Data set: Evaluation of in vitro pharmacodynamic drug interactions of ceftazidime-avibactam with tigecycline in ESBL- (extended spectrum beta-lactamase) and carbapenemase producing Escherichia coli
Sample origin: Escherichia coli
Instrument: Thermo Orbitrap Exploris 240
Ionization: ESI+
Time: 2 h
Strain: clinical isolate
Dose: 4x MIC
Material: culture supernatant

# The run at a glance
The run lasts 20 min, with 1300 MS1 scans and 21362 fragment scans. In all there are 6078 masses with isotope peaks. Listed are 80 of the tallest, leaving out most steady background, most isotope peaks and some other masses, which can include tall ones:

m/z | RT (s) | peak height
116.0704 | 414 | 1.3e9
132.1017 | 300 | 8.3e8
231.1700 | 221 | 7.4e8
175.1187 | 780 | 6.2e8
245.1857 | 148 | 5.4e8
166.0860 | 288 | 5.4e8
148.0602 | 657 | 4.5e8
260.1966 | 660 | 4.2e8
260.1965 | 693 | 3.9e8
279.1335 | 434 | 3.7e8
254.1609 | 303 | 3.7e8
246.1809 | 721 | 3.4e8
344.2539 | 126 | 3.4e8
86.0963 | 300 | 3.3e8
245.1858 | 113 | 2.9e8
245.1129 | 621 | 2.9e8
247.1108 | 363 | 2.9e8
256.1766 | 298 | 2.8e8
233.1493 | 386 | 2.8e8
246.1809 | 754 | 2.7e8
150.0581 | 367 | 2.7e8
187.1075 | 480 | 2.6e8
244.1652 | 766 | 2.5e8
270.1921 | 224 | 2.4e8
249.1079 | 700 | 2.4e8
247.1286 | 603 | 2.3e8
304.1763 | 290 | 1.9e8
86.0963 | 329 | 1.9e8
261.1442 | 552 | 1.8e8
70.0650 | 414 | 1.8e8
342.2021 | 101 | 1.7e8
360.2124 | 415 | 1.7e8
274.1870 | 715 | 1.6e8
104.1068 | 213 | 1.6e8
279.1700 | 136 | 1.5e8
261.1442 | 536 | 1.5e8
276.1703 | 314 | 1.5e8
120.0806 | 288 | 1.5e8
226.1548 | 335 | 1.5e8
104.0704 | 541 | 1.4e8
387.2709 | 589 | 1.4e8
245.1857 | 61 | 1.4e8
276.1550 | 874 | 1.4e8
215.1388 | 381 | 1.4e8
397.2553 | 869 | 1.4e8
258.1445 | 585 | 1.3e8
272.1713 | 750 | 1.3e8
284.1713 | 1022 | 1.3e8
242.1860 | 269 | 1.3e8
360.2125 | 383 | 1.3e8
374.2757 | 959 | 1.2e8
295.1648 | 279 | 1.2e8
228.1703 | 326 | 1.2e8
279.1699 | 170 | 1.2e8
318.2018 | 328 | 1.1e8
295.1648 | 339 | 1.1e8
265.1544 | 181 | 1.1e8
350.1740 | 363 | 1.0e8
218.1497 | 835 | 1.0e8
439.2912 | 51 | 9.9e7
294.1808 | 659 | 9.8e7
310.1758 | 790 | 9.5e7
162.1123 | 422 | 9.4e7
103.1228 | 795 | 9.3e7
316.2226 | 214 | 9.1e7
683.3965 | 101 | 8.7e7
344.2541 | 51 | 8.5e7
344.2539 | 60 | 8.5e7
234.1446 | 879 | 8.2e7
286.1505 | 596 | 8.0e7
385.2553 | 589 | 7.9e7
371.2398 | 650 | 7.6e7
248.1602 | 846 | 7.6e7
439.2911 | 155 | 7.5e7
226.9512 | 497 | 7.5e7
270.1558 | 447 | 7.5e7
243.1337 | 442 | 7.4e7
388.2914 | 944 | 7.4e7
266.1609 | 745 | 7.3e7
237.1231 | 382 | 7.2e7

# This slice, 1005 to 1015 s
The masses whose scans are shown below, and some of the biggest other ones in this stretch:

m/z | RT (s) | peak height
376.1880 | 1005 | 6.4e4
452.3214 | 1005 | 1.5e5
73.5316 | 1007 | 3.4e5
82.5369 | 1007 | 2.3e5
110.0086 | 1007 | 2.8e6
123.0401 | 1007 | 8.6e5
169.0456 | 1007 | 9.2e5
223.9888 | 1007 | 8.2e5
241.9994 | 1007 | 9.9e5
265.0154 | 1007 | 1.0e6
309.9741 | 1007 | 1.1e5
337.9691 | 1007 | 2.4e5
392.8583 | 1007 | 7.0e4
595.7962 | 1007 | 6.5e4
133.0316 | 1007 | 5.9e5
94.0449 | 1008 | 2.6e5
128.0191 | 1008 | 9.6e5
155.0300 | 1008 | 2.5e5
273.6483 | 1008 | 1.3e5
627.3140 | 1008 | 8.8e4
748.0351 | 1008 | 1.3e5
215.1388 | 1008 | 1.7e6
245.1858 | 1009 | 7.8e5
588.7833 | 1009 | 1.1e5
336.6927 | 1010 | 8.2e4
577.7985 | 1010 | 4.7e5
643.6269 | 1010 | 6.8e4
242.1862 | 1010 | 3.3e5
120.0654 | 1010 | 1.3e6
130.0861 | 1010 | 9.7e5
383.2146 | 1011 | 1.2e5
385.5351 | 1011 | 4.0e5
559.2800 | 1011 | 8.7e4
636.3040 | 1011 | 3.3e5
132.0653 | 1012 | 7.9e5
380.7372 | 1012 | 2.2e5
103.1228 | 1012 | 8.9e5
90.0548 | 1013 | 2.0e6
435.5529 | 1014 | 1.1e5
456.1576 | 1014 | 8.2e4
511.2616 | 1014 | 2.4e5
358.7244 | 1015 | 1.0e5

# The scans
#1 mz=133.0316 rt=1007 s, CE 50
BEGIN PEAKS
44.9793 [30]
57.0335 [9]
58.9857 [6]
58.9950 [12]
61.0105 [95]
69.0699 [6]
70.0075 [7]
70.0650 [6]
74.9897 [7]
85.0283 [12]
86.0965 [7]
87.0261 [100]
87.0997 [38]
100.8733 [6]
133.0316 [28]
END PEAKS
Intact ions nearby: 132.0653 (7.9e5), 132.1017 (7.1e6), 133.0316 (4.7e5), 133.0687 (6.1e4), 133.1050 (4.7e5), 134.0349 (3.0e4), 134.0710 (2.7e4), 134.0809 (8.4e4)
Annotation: Ion C5H9O2S+, likely [M+H]+ of C5H8O2S; structure open. The spectrum may be mixed.
Possible structures for C5H8O2S [M+H]+ (probability): 3-methylsulfanyloxolan-2-one, CSC1CCOC1=O, p=0.19 | none of these, p=0.81
Annotated peaks: m/z 44.9793 CHS+ (loss of C4H8O2) | m/z 57.0335 C3H5O+ (loss of C2H4OS) | m/z 58.9950 C2H3S+ (loss of C3H6O2) | m/z 61.0105 C2H5S+ (loss of C3H4O2) | m/z 69.0699 C5H9+ (loss of O2S) | m/z 74.9897 C2H3OS+ (loss of C3H6O) | m/z 85.0283 C4H5O2+ (loss of CH4S) | m/z 87.0261 C4H7S+ (loss of CH2O2) | m/z 133.0316 precursor

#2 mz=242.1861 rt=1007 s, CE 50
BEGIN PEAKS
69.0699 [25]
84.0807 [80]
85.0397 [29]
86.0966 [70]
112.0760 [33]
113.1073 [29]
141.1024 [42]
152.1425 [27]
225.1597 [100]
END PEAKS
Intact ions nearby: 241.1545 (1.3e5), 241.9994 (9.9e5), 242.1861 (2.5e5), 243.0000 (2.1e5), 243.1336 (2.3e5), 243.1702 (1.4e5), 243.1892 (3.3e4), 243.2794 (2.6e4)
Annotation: Ion C12H24N3O2+, likely [M+H]+ of C12H23N3O2; structure open. The spectrum may be mixed.
Possible structures for C12H23N3O2 [M+H]+ (probability): 3-(4-aminobutyl)-6-(2-methylpropyl)piperazine-2,5-dione, CC(C)CC1NC(=O)C(CCCCN)NC1=O, p=0.34 | 3-(4-aminobutyl)-6-[(2S)-butan-2-yl]piperazine-2,5-dione, CCC(C)C1NC(=O)C(CCCCN)NC1=O (in silico), p=0.12 | none of these, p=0.54
Annotated peaks: m/z 69.0699 C5H9+ | m/z 84.0807 C5H10N+ | m/z 85.0397 C3H5N2O+ | m/z 86.0966 C5H12N+ | m/z 112.0760 C6H10NO+ | m/z 113.1073 C6H13N2+ | m/z 141.1024 C7H13N2O+ | m/z 152.1425 C10H18N+ (loss of C2H6N2O2) | m/z 225.1597 C12H21N2O2+ (loss of NH3)

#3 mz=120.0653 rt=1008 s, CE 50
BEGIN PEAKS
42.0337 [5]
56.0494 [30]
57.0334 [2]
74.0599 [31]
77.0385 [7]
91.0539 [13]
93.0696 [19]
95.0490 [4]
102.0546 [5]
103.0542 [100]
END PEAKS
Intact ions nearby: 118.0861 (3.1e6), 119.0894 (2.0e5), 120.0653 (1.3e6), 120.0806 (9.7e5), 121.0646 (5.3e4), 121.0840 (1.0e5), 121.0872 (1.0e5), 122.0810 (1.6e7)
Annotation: The ion is C4H10NO3+.

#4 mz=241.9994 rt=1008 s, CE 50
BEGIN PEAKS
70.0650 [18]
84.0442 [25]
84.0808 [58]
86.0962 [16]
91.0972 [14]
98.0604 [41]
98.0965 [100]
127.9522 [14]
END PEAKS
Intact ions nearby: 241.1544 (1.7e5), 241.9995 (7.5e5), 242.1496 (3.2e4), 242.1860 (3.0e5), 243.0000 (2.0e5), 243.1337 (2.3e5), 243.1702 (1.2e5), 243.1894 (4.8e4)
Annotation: Formula: undetermined. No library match.

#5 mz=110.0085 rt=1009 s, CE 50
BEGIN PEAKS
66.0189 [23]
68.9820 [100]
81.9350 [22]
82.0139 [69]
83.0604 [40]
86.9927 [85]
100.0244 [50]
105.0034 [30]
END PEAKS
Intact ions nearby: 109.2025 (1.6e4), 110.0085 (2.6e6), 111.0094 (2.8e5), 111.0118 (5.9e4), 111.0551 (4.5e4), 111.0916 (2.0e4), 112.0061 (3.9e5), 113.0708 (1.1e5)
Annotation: Probably not a sample metabolite as such: magnesium adduct ion, MgC3H4NO2+.

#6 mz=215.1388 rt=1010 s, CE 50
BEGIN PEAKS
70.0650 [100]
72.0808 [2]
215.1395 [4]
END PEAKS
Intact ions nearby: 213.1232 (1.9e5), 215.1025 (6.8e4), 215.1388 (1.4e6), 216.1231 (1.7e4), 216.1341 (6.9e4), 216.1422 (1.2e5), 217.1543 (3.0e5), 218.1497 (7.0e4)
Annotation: Likely H-Pro-Val-OH, CC(C)C(NC(=O)C1CCCN1)C(=O)O or a close isomer (C10H18N2O3, [M+H]+). Likely class: Carboxylic acids and derivatives.
Annotated peaks: m/z 70.0650 C4H8N+ | m/z 215.1395 precursor

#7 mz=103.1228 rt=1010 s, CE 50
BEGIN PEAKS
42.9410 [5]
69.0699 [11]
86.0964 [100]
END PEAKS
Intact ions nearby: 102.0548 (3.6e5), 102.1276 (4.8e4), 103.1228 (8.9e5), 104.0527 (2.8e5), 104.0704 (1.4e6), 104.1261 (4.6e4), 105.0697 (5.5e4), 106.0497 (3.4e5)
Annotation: Ion C5H15N2+, likely [M+H]+ of C5H14N2; structure open. Likely class: Organonitrogen compounds.
Possible structures for C5H14N2 [M+H]+ (probability): Cadaverine, NCCCCCN, p=0.37 | Dimethylaminopropylamine, CN(C)CCCN, p=0.06 | N'-methyl-N'-propan-2-ylmethanediamine, CC(C)N(C)CN, p=0.05 | none of these, p=0.52
Annotated peaks: m/z 86.0964 C5H12N+ (loss of NH3)

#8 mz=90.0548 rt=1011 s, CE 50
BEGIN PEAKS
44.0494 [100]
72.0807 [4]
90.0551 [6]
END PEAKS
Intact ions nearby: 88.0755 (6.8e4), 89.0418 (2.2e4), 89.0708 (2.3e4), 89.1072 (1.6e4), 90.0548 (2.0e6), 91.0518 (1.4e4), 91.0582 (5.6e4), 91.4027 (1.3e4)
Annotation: Tentatively Alanine, CC(N)C(=O)O (C3H7NO2, [M+H]+). Likely class: Carboxylic acids and derivatives.
Possible structures for C3H7NO2 [M+H]+ (probability): Alanine, CC(N)C(=O)O, p=0.51 | Sarcosine, CNCC(=O)O, p=0.13 | none of these, p=0.36
Annotated peaks: m/z 44.0494 C2H6N+ (loss of CH2O2) | m/z 90.0551 precursor

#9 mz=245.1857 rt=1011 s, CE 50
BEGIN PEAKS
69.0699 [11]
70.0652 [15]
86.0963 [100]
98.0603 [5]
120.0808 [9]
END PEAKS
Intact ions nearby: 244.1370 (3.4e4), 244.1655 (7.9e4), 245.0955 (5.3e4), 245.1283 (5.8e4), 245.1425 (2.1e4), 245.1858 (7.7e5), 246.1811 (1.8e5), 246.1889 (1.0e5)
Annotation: [M+H]+ of C12H24N2O3; a weak lead is H-Leu-Ile-OH, CCC(C)C(NC(=O)C(N)CC(C)C)C(=O)O or something close to it. Likely class: Carboxylic acids and derivatives.
Annotated peaks: m/z 69.0699 C5H9+ | m/z 70.0652 C4H8N+ | m/z 86.0963 C5H12N+ | m/z 98.0603 C5H8NO+ | m/z 120.0808 C8H10N+

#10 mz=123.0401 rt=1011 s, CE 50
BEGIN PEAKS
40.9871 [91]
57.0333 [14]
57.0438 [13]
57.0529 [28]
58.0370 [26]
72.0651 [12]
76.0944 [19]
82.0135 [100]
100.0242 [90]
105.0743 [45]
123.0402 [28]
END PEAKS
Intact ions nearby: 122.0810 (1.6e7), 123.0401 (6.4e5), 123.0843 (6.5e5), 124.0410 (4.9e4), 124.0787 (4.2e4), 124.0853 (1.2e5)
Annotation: Probably not a sample metabolite as such: magnesium adduct ion, MgC4H7N2O+. The spectrum may be mixed.

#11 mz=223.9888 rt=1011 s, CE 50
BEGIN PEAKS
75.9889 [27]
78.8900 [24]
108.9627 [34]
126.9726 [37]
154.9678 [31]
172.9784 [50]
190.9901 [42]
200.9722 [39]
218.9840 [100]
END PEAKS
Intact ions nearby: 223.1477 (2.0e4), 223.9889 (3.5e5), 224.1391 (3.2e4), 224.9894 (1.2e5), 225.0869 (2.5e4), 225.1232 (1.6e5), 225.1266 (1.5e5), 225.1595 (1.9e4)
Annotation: Likely inorganic or metal-containing ion.

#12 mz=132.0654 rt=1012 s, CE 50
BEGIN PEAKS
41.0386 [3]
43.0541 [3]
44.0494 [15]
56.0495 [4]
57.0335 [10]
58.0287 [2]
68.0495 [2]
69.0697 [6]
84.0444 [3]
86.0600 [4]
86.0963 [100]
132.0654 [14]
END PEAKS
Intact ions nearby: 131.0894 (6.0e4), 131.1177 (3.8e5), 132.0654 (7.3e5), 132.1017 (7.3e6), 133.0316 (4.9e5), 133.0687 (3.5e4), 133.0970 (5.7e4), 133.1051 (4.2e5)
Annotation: The ion is C5H10NO3+. Much of the strong signal is not assigned to this ion. The spectrum may be mixed.

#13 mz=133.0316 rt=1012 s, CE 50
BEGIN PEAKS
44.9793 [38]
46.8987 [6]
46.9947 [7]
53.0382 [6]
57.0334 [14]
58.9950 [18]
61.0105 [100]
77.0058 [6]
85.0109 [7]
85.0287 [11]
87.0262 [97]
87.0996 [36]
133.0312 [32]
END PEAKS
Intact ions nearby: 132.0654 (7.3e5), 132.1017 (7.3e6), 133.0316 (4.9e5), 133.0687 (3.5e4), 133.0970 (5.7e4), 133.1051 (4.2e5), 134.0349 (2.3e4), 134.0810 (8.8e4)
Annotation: Ion C5H9O2S+, likely [M+H]+ of C5H8O2S; structure open. The spectrum may be mixed.
Possible structures for C5H8O2S [M+H]+ (probability): 3-methylsulfanyloxolan-2-one, CSC1CCOC1=O, p=0.19 | none of these, p=0.81
Annotated peaks: m/z 44.9793 CHS+ (loss of C4H8O2) | m/z 46.9947 CH3S+ (loss of C4H6O2) | m/z 53.0382 C4H5+ (loss of CH4O2S) | m/z 57.0334 C3H5O+ (loss of C2H4OS) | m/z 58.9950 C2H3S+ (loss of C3H6O2) | m/z 61.0105 C2H5S+ (loss of C3H4O2) | m/z 77.0058 C2H5OS+ (loss of C3H4O) | m/z 85.0109 C4H5S+ (loss of CH4O2) | m/z 85.0287 C4H5O2+ (loss of CH4S) | m/z 87.0262 C4H7S+ (loss of CH2O2) | m/z 133.0312 precursor

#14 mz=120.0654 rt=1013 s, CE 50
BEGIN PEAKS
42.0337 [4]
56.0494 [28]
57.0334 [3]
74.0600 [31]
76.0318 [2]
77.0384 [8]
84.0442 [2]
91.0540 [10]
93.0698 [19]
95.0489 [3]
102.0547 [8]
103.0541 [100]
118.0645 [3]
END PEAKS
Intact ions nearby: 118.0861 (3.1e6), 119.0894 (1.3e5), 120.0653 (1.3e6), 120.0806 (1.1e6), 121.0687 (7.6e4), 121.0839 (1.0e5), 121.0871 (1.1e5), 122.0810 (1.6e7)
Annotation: The ion is C4H10NO3+.

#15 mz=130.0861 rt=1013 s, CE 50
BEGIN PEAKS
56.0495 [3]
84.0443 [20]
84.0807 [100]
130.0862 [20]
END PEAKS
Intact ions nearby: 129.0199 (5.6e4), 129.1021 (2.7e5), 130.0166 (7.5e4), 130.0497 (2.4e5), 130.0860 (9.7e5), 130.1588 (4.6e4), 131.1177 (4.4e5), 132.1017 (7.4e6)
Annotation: Tentatively Pipecolic acid, O=C(O)C1CCCCN1 (C6H11NO2, [M+H]+). Likely class: Carboxylic acids and derivatives.
Possible structures for C6H11NO2 [M+H]+ (probability): Pipecolic acid, O=C(O)C1CCCCN1, p=0.70 | none of these, p=0.30
Annotated peaks: m/z 84.0443 C4H6NO+ (loss of C2H6O) | m/z 84.0807 C5H10N+ (loss of CH2O2) | m/z 130.0862 precursor

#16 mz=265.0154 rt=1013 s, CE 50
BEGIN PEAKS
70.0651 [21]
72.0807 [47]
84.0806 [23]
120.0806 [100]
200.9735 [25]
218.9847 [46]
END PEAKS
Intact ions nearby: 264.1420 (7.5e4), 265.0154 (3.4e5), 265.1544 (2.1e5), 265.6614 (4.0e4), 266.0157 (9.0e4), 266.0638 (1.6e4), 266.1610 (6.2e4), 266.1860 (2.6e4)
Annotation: Likely inorganic or metal-containing ion. This scan alone may not settle the call.

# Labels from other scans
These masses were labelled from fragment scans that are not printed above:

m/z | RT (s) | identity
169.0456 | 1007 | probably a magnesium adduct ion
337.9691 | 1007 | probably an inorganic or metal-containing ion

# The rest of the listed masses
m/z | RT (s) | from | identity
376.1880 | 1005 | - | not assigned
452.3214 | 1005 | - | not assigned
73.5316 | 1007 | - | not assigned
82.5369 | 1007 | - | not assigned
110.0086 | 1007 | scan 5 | probably a magnesium adduct ion
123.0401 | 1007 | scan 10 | probably a magnesium adduct ion
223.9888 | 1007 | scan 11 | probably an inorganic or metal-containing ion
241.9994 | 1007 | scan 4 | not assigned
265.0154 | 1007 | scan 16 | probably an inorganic or metal-containing ion
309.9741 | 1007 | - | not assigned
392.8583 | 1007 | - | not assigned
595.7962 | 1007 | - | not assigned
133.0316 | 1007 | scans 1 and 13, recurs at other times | probably C5H8O2S [M+H]+ (the spectrum may be mixed) (perhaps background, or a peak's tail)
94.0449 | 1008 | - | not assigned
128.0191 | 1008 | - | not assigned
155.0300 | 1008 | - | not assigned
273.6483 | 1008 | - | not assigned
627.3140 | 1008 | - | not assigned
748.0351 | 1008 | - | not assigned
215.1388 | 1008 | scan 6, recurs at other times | likely H-Pro-Val-OH or an isomer, C10H18N2O3 [M+H]+ (perhaps background, or a peak's tail)
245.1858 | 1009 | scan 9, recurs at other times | tentatively H-Leu-Ile-OH or an isomer, C12H24N2O3 [M+H]+ (perhaps background, or a peak's tail)
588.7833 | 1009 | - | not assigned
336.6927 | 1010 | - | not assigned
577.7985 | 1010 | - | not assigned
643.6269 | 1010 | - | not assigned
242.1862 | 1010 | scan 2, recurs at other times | probably C12H23N3O2 [M+H]+ (the spectrum may be mixed) (perhaps background, or a peak's tail)
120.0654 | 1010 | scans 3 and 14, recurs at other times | probably C4H10NO3+ (perhaps background, or a peak's tail)
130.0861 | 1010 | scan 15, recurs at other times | tentatively Pipecolic acid, C6H11NO2 [M+H]+ (perhaps background, or a peak's tail)
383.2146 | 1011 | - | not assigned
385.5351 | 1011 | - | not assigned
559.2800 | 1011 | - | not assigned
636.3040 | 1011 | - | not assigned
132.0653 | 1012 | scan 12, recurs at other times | probably C5H10NO3+ (the spectrum may be mixed) (perhaps background, or a peak's tail)
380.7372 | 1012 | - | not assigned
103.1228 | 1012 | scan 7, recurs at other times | probably C5H14N2 [M+H]+ (perhaps background, or a peak's tail)
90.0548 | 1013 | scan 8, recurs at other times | tentatively Alanine, C3H7NO2 [M+H]+ (perhaps background, or a peak's tail)
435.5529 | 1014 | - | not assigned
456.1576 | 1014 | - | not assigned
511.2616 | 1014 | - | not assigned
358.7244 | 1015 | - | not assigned